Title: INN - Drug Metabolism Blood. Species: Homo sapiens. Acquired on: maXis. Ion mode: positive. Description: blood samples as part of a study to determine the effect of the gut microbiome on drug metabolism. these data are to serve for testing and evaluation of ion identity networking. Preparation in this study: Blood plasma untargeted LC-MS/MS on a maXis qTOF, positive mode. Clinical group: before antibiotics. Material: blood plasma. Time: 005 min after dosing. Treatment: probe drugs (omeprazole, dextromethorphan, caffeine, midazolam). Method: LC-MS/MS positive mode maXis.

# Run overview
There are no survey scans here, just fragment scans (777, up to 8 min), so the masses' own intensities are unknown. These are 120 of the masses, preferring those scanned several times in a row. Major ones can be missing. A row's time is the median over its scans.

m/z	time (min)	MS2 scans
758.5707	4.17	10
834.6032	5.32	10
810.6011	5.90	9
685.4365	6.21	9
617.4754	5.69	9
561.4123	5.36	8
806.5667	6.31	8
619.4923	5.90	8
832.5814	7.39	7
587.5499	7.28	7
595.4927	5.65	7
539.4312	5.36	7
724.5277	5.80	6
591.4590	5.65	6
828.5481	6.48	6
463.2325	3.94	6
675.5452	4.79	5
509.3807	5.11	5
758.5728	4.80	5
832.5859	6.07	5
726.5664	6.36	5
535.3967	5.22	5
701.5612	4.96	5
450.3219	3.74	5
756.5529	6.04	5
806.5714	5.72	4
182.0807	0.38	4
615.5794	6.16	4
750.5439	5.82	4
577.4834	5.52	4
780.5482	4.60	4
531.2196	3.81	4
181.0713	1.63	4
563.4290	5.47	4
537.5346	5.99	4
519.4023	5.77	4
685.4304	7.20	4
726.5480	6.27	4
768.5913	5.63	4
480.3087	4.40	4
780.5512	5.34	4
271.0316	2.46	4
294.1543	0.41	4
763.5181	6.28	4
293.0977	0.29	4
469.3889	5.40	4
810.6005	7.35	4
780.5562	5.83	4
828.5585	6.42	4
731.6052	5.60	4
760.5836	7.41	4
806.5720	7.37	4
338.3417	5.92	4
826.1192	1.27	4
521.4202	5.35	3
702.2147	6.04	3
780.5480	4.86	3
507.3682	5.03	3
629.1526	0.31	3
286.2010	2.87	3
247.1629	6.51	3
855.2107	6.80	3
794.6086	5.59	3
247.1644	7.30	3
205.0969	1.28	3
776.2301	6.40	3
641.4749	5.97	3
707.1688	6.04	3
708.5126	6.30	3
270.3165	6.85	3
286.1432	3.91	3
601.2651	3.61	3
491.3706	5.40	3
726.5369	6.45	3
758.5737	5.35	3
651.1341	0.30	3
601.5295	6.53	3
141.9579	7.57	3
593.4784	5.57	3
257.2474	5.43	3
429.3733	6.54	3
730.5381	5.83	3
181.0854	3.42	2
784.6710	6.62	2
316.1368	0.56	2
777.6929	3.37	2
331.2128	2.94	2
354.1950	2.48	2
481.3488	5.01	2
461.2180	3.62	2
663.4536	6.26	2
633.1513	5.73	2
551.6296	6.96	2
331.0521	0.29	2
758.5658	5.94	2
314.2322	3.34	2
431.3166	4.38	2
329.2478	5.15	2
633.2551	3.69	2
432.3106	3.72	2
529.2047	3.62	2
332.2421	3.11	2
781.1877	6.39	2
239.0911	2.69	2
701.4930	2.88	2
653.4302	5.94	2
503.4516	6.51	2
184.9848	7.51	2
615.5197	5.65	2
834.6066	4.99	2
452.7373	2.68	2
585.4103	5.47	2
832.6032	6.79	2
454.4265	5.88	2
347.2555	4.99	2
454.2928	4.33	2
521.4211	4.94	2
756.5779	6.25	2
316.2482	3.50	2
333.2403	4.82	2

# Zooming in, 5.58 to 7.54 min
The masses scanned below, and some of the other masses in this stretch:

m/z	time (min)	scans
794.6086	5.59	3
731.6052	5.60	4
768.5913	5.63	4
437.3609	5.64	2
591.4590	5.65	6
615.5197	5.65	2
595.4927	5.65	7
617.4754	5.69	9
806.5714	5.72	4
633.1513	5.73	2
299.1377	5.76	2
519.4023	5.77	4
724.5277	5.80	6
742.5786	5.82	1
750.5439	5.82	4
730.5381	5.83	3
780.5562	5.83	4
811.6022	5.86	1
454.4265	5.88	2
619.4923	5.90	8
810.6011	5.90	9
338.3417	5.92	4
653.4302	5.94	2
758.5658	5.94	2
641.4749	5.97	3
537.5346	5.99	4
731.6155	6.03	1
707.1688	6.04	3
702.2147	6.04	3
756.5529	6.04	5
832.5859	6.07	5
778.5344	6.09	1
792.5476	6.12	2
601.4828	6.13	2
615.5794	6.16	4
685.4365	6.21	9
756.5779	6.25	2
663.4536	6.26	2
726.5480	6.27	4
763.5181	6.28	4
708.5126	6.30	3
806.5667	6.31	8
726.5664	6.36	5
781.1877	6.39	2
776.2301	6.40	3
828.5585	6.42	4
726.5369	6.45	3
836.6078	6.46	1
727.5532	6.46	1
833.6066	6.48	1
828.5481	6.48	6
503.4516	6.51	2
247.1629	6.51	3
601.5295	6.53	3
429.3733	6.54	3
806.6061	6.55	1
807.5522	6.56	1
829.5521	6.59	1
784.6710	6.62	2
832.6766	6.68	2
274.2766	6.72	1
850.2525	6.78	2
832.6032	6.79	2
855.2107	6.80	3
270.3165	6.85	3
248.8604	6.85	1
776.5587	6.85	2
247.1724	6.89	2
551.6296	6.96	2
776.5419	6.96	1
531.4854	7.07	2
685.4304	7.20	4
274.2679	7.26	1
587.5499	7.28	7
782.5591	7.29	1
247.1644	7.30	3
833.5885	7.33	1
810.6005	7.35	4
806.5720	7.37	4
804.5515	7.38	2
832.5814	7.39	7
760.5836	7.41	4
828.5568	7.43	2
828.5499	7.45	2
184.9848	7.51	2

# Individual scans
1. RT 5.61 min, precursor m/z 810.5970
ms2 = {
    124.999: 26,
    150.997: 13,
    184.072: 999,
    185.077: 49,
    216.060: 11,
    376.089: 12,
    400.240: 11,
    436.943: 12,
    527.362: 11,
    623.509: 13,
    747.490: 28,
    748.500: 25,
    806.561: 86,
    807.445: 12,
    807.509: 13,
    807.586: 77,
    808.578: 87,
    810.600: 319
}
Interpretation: Fragments are those of a phosphatidylcholine. Mass fits PC 38:4, C46H84NO8P, as [M+H]+.
Peak assignments:
- 810.600 C46H85NO8P+ (precursor)
- 184.072 C5H15NO4P+

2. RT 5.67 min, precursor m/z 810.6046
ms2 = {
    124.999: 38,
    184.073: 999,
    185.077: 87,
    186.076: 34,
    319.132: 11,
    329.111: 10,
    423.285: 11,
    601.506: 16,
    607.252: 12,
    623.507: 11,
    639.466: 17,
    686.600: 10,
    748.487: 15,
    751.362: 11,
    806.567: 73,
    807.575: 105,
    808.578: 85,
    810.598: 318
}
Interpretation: Lipid: PC 38:4 (C46H84NO8P, [M+H]+). Sum composition; the individual chains are not resolved.
Peak assignments:
- 810.598 C46H85NO8P+ (precursor)
- 184.073 C5H15NO4P+

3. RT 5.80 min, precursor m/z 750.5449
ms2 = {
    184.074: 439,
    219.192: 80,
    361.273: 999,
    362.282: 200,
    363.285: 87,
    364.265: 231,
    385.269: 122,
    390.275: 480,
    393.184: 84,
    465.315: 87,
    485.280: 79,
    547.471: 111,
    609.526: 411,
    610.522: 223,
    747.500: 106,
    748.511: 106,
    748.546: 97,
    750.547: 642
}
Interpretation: Composition C43H77NO7P+; not identified further. Class: Glycerophospholipids.
Peak assignments:
- 750.547 C43H77NO7P+ (precursor)
- 609.526 C41H69O3+
- 547.471 C35H63O4+
- 465.315 C27H46O4P+
- 361.273 C23H37O3+

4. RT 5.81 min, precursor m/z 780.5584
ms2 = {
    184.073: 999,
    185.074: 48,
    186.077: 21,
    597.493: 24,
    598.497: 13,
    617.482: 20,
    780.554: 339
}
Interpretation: Fragments are those of a phosphatidylcholine. Mass fits PC 36:5, C44H78NO8P, as [M+H]+.
Peak assignments:
- 780.554 C44H79NO8P+ (precursor)
- 184.073 C5H15NO4P+

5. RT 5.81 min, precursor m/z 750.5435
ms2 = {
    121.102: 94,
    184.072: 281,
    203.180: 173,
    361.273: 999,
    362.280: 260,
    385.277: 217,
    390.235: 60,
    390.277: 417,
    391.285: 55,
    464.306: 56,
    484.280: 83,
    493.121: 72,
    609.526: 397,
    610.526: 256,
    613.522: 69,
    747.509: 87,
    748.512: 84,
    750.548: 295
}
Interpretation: Composition C43H77NO7P+; not identified further. Class: Glycerophospholipids.
Peak assignments:
- 750.548 C43H77NO7P+ (precursor)
- 613.522 C40H69O4+
- 609.526 C41H69O3+
- 484.280 C25H43NO6P+
- 391.285 C24H39O4+
- 362.280 C19H41NO3P+
- 361.273 C23H37O3+
- 203.180 C15H23+
- 184.072 C5H15NO4P+
- 121.102 C9H13+

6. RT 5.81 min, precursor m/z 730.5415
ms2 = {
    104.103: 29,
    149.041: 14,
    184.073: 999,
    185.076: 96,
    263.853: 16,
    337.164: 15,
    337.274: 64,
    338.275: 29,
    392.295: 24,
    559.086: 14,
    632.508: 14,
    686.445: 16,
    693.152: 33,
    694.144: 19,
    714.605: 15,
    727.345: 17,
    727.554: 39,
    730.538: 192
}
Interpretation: PC 32:2, C40H76NO8P, [M+H]+; phosphatidylcholine by its class-specific fragments.
Peak assignments:
- 730.538 C40H77NO8P+ (precursor)
- 337.274 C21H37O3+
- 184.073 C5H15NO4P+

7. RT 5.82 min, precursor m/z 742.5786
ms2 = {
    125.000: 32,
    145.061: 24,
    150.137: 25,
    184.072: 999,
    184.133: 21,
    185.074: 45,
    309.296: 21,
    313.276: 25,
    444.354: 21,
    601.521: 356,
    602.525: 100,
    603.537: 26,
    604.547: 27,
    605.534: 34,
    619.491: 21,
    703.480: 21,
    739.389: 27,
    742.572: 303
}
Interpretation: ether phosphatidylcholine; PC O-34:3; C42H80NO7P; [M+H]+.
Peak assignments:
- 742.572 C42H81NO7P+ (precursor)
- 601.521 C39H69O4+
- 184.072 C5H15NO4P+

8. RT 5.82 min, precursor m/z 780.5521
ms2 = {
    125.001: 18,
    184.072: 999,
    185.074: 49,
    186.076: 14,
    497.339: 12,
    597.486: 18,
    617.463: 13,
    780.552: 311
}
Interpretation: [M+H]+ of PC 36:5, C44H78NO8P (rule-based lipid annotation).
Peak assignments:
- 780.552 C44H79NO8P+ (precursor)
- 184.072 C5H15NO4P+

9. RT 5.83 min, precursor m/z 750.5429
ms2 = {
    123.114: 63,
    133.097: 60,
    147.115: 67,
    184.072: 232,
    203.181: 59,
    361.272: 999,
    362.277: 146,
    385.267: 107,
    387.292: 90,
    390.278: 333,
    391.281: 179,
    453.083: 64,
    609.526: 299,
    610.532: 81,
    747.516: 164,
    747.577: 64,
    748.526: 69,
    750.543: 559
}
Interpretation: Composition C43H77NO7P+; not identified further. Class: Glycerophospholipids.
Peak assignments:
- 750.543 C43H77NO7P+ (precursor)
- 609.526 C41H69O3+
- 387.292 C25H39O3+
- 361.272 C23H37O3+
- 203.181 C15H23+
- 184.072 C5H15NO4P+
- 147.115 C11H15+

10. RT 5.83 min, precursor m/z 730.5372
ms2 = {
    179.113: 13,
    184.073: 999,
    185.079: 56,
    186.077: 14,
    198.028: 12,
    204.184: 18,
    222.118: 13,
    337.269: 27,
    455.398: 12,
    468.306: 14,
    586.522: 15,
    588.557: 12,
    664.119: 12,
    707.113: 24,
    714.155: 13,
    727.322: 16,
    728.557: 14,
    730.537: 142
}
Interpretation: [M+H]+ of PC 32:2, C40H76NO8P (rule-based lipid annotation).
Peak assignments:
- 730.537 C40H77NO8P+ (precursor)
- 184.073 C5H15NO4P+

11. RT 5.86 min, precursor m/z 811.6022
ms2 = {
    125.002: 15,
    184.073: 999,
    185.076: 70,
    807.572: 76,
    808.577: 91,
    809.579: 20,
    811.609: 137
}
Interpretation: Probably PC 38:4, C46H84NO8P, as [M+H]+. The selected precursor is its M+1 isotope peak.

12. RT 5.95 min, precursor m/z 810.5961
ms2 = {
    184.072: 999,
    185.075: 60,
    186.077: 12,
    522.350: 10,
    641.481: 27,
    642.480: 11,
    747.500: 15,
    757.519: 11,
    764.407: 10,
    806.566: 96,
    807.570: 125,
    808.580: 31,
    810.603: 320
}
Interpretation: C46H85NO8P+; most likely C46H84NO8P as [M+H]+. No structure assigned. Class: Glycerophospholipids.
Peak assignments:
- 810.603 C46H85NO8P+ (precursor)
- 184.072 C5H15NO4P+

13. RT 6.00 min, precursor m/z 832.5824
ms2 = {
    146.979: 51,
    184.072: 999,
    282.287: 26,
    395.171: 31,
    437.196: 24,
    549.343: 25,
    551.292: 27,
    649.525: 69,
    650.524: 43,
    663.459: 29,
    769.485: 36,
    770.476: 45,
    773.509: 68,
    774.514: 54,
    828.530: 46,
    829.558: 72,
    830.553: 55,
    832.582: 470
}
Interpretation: Composition C46H84NNaO8P+; not identified further. Class: Glycerophospholipids. Another ion of the same compound would help confirm this.
Peak assignments:
- 832.582 C46H84NNaO8P+ (precursor)
- 773.509 C43H75NaO8P+ (loss of C3H9N)

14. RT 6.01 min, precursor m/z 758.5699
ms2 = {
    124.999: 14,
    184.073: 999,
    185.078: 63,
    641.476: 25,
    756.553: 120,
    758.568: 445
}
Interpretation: Level 3: PC 34:2 | C42H80NO8P | [M+H]+.
Peak assignments:
- 758.568 C42H81NO8P+ (precursor)
- 184.073 C5H15NO4P+

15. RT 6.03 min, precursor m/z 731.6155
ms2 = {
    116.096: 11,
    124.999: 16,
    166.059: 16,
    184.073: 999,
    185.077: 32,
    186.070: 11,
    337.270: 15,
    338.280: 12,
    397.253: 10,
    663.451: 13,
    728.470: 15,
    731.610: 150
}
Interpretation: Composition C41H84N2O6P+; not identified further. Class: Sphingolipids.
Peak assignments:
- 731.610 C41H84N2O6P+ (precursor)
- 184.073 C5H15NO4P+

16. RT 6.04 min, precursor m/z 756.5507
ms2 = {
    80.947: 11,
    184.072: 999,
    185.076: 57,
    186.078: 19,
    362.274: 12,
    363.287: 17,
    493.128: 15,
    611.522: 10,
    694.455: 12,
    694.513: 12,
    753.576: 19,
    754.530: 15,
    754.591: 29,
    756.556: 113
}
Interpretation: Lipid: PC 34:3 (C42H78NO8P, [M+H]+).
Peak assignments:
- 756.556 C42H79NO8P+ (precursor)
- 184.072 C5H15NO4P+

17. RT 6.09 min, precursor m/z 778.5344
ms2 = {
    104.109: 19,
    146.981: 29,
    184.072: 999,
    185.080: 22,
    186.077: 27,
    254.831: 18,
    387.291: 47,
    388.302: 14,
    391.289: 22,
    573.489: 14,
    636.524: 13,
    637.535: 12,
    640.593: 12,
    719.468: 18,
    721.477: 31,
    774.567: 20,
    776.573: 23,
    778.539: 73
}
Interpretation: Comes out with scan 16, and the two masses fit one molecule, C42H78NO8P, as [M+H]+ there and [M+Na]+ here. Going by this scan only: Lipid PC 36:6 (C44H76NO8P, [M+H]+); chains and positions are not fixed.
Peak assignments:
- 778.539 C44H77NO8P+ (precursor)
- 387.291 C25H39O3+
- 184.072 C5H15NO4P+

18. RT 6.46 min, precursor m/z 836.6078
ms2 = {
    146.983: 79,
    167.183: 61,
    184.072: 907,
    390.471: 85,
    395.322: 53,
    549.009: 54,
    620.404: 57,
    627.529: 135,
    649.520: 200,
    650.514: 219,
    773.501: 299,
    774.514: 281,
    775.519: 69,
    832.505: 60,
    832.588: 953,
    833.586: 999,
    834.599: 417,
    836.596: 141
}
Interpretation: Tentative composition C48H85NO8P+. The selected precursor is its M+2 isotope peak.

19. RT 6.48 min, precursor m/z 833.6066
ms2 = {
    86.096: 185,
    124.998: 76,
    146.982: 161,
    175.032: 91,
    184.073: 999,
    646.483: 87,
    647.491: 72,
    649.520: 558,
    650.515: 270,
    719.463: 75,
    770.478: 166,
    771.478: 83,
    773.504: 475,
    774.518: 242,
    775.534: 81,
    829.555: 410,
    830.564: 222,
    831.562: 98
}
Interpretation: By mass alone: 86.096 C5H12N+. No formula scored well. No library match.

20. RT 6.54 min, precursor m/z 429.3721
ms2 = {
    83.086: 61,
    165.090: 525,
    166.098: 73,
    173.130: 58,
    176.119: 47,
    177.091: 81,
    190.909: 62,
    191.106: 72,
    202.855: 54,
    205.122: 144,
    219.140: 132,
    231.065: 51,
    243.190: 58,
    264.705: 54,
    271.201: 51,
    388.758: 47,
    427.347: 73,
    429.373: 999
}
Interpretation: Composition C29H49O2+; not identified further.
Peak assignments:
- 429.373 C29H49O2+ (precursor)
- 219.140 C14H19O2+
- 205.122 C13H17O2+
- 191.106 C12H15O2+
- 177.091 C11H13O2+
- 165.090 C10H13O2+
- 83.086 C6H11+

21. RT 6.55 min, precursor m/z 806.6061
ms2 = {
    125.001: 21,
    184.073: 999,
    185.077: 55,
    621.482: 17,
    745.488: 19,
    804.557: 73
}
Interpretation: Composition C47H85NO7P+; not identified further. Class: Glycerophospholipids.
Peak assignments:
- 184.073 C5H15NO4P+

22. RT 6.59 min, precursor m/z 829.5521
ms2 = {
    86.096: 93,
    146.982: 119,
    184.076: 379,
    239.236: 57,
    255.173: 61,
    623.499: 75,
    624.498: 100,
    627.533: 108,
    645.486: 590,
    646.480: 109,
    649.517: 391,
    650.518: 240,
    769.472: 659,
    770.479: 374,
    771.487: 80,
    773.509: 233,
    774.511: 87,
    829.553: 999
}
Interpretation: Tentative composition C46H80NNaO8P+. The selected precursor is its M+1 isotope peak.

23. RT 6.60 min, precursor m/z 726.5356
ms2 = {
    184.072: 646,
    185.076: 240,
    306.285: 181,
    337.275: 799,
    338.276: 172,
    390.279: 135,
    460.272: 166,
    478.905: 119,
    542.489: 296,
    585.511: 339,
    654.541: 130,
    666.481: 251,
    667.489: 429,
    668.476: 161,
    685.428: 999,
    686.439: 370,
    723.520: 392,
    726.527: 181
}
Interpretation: Mass differences fit C2H8NO4P to 585.511. No formula scored well. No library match.

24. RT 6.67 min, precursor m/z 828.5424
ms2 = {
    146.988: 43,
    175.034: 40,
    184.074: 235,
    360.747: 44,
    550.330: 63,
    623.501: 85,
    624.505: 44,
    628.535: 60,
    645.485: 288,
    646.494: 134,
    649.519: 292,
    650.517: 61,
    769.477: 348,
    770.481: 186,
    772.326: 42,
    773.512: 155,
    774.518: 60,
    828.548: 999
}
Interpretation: Tentative composition C46H80NNaO8P+. This scan alone may not settle the call.
Peak assignments:
- 828.548 C46H80NNaO8P+ (precursor)
- 770.481 C42H70NNaO8P+ (loss of C4H10)
- 769.477 C43H71NaO8P+ (loss of C3H9N)

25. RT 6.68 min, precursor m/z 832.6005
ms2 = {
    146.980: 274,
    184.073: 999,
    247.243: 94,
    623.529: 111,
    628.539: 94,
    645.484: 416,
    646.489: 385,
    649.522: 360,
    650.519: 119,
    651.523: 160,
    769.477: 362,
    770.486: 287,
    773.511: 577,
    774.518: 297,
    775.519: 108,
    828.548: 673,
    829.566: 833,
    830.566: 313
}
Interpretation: Tentative composition C47H88KNO6P+. Another ion of the same compound would help confirm this.

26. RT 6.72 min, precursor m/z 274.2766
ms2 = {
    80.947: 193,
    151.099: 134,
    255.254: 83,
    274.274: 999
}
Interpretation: Tentative composition C16H36NO2+. This scan alone may not settle the call.

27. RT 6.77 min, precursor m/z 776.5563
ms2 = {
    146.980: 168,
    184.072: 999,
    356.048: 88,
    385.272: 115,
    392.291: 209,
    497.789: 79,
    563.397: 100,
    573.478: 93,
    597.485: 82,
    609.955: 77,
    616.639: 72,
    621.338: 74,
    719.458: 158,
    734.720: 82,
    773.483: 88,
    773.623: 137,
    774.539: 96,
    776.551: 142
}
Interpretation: Tentative composition C45H79NO7P+.
Peak assignments:
- 776.551 C45H79NO7P+ (precursor)
- 184.072 C5H15NO4P+

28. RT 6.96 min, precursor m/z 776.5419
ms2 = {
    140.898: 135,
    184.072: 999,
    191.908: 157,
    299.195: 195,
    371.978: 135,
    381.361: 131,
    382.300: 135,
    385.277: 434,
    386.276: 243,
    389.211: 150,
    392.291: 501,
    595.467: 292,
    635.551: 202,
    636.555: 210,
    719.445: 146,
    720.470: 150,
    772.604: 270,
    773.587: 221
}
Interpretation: Tentatively the lipid PS 35:1 (C41H78NO10P, [M+H]+).
Peak assignments:
- 184.072 C5H15NO4P+

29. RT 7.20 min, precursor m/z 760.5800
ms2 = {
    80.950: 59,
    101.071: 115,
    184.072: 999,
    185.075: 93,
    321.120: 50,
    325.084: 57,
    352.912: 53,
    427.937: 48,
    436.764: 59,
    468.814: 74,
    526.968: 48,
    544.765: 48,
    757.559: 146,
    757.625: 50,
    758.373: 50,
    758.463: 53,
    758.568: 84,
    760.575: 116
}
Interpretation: Tentative composition C42H83NO8P+.
Peak assignments:
- 184.072 C5H15NO4P+

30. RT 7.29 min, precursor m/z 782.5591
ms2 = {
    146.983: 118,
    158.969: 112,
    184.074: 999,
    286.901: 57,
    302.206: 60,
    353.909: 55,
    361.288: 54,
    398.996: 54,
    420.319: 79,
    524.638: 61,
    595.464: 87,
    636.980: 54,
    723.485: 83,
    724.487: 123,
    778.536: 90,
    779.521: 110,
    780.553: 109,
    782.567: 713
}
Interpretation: Tentative composition C42H82NNaO8P+. This scan alone may not settle the call.
Peak assignments:
- 782.567 C42H82NNaO8P+ (precursor)
- 724.487 C38H72NNaO8P+ (loss of C4H10)

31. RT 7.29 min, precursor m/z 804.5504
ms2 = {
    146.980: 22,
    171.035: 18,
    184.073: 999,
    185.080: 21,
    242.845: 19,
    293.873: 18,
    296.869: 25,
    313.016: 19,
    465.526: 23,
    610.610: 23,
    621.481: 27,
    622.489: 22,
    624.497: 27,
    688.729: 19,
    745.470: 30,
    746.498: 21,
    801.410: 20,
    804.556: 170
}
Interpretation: C46H79NO8P+; most likely C46H78NO8P as [M+H]+. No structure assigned. Class: Glycerophospholipids.
Peak assignments:
- 804.556 C46H79NO8P+ (precursor)
- 184.073 C5H15NO4P+

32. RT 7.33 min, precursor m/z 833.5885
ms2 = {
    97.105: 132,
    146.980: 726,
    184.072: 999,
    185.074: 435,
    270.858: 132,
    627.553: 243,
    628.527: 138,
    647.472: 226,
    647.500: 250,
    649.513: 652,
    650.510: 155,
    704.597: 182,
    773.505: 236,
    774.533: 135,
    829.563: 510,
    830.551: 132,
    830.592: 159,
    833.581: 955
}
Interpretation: Tentatively the lipid PC 40:7 (C48H82NO8P, [M+H]+). The selected precursor is its M+1 isotope peak.

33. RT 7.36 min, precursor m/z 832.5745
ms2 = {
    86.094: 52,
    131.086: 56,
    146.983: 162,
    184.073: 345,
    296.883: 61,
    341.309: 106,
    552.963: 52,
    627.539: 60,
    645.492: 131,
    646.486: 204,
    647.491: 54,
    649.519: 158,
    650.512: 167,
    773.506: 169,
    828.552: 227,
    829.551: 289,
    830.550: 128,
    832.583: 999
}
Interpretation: Tentative composition C46H84NNaO8P+. This scan alone may not settle the call.
Peak assignments:
- 832.583 C46H84NNaO8P+ (precursor)
- 773.506 C43H75NaO8P+ (loss of C3H9N)
- 131.086 C10H11+

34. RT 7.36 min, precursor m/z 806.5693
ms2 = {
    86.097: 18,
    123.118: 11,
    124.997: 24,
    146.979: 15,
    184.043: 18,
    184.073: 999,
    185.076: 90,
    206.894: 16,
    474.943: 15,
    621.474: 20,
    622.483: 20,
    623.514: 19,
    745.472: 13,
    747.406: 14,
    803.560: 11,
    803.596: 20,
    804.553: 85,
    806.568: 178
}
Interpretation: Lipid: PC 38:6 (C46H80NO8P, [M+H]+).
Peak assignments:
- 806.568 C46H81NO8P+ (precursor)
- 184.073 C5H15NO4P+

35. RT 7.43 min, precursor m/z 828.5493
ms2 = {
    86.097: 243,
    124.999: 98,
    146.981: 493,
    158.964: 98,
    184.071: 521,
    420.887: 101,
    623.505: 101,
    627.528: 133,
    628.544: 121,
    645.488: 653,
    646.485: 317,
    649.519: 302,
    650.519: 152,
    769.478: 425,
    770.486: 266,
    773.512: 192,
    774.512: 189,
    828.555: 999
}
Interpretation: Comes out with scan 34, and together they fit one molecule, C46H80NO8P, as [M+H]+ there and [M+Na]+ here. That would make the ion C46H80NNaO8P+.
Peak assignments:
- 828.555 C46H80NNaO8P+ (precursor)
- 769.478 C43H71NaO8P+ (loss of C3H9N)
- 146.981 C2H5NaO4P+
- 86.097 C5H12N+

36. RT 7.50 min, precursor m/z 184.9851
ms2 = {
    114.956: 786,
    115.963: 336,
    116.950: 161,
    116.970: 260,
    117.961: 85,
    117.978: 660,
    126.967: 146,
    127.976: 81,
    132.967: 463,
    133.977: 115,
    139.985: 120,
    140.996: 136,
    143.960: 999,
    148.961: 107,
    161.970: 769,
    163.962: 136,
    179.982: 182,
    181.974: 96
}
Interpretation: Likely inorganic or metal-containing ion.

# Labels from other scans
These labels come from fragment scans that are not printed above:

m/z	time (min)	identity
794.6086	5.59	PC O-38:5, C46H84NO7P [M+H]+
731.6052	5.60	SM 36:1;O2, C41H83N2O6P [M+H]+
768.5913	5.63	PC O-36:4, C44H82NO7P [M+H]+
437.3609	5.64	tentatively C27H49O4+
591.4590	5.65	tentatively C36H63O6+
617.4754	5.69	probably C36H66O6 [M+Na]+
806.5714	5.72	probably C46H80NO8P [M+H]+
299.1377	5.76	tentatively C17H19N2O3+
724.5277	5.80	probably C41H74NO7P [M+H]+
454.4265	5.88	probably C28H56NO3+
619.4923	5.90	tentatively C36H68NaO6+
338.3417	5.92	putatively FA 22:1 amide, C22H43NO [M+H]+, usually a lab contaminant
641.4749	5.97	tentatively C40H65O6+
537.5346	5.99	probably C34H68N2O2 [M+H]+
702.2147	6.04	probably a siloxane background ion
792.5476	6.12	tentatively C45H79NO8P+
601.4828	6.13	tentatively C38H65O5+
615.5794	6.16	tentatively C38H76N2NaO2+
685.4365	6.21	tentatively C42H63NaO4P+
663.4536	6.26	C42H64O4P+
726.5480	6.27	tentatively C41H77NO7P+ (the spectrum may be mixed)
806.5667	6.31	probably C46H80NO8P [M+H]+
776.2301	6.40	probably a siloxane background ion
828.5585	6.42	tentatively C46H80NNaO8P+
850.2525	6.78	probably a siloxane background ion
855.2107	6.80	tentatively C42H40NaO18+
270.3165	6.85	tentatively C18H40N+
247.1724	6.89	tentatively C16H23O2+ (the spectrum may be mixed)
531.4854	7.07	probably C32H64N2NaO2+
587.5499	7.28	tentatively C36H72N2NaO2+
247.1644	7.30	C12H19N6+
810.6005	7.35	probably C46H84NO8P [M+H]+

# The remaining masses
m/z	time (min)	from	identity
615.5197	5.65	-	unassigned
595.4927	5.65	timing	probably [M+H]+ of the molecule that gives 617.4754 (C36H66O6)
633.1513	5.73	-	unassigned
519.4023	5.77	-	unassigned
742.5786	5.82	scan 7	PC O-34:3, C42H80NO7P [M+H]+
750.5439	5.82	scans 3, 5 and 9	C43H77NO7P+
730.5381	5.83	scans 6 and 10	PC 32:2, C40H76NO8P [M+H]+
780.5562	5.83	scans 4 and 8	PC 36:5, C44H78NO8P [M+H]+
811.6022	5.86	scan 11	perhaps an isotope peak of C46H85NO8P+
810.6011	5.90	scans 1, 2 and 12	PC 38:4, C46H84NO8P [M+H]+
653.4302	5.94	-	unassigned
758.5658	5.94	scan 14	PC 34:2, C42H80NO8P [M+H]+
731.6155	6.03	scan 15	C41H84N2O6P+
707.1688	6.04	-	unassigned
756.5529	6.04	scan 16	PC 34:3, C42H78NO8P [M+H]+
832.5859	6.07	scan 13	probably C46H84NNaO8P+
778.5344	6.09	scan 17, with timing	PC 36:6, C44H76NO8P [M+H]+, though it may just be [M+Na]+ of the molecule that gives 756.5529 (PC 34:3)
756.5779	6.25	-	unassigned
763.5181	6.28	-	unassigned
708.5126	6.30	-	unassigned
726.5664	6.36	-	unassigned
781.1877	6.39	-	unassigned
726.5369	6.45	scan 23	unassigned
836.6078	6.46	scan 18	perhaps an isotope peak of C48H85NO8P+
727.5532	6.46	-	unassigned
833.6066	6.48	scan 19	unassigned
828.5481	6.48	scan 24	tentatively C46H80NNaO8P+
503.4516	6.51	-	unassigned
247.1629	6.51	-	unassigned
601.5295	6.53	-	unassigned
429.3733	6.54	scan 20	C29H49O2+
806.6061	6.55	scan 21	C47H85NO7P+
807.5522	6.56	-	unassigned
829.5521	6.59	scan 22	perhaps an isotope peak of C46H80NNaO8P+
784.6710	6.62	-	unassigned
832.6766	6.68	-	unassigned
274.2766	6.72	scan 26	tentatively C16H36NO2+
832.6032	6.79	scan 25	tentatively C47H88KNO6P+
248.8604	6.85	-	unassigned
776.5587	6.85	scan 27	tentatively C45H79NO7P+
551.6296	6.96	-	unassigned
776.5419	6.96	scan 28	tentatively PS 35:1, C41H78NO10P [M+H]+
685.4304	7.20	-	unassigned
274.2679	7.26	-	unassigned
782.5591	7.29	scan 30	tentatively C42H82NNaO8P+
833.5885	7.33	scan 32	perhaps an isotope peak of C48H83NO8P+
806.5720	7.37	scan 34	PC 38:6, C46H80NO8P [M+H]+
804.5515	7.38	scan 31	probably C46H78NO8P [M+H]+
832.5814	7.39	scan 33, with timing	probably [M+Na]+ of the molecule that gives 810.6005 (C46H84NO8P)
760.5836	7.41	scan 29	tentatively C42H83NO8P+
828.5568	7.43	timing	probably [M+Na]+ of the molecule that gives 806.5720 (PC 38:6)
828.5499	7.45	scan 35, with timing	probably [M+Na]+ of the molecule that gives 806.5720 (PC 38:6)
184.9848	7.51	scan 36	probably an inorganic or metal-containing ion

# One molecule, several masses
- At 5.69 min, 2 masses probably come from one molecule, C36H66O6: 617.4754 [M+Na]+ and 595.4927 [M+H]+.
- At 7.35 min, 2 masses probably come from one molecule, C46H84NO8P: 810.6005 [M+H]+ and 832.5814 [M+Na]+.
- At 7.37 min, 3 masses probably come from one molecule, PC 38:6 (C46H80NO8P): 806.5720 [M+H]+, 828.5499 [M+Na]+ and 828.5568 [M+Na]+.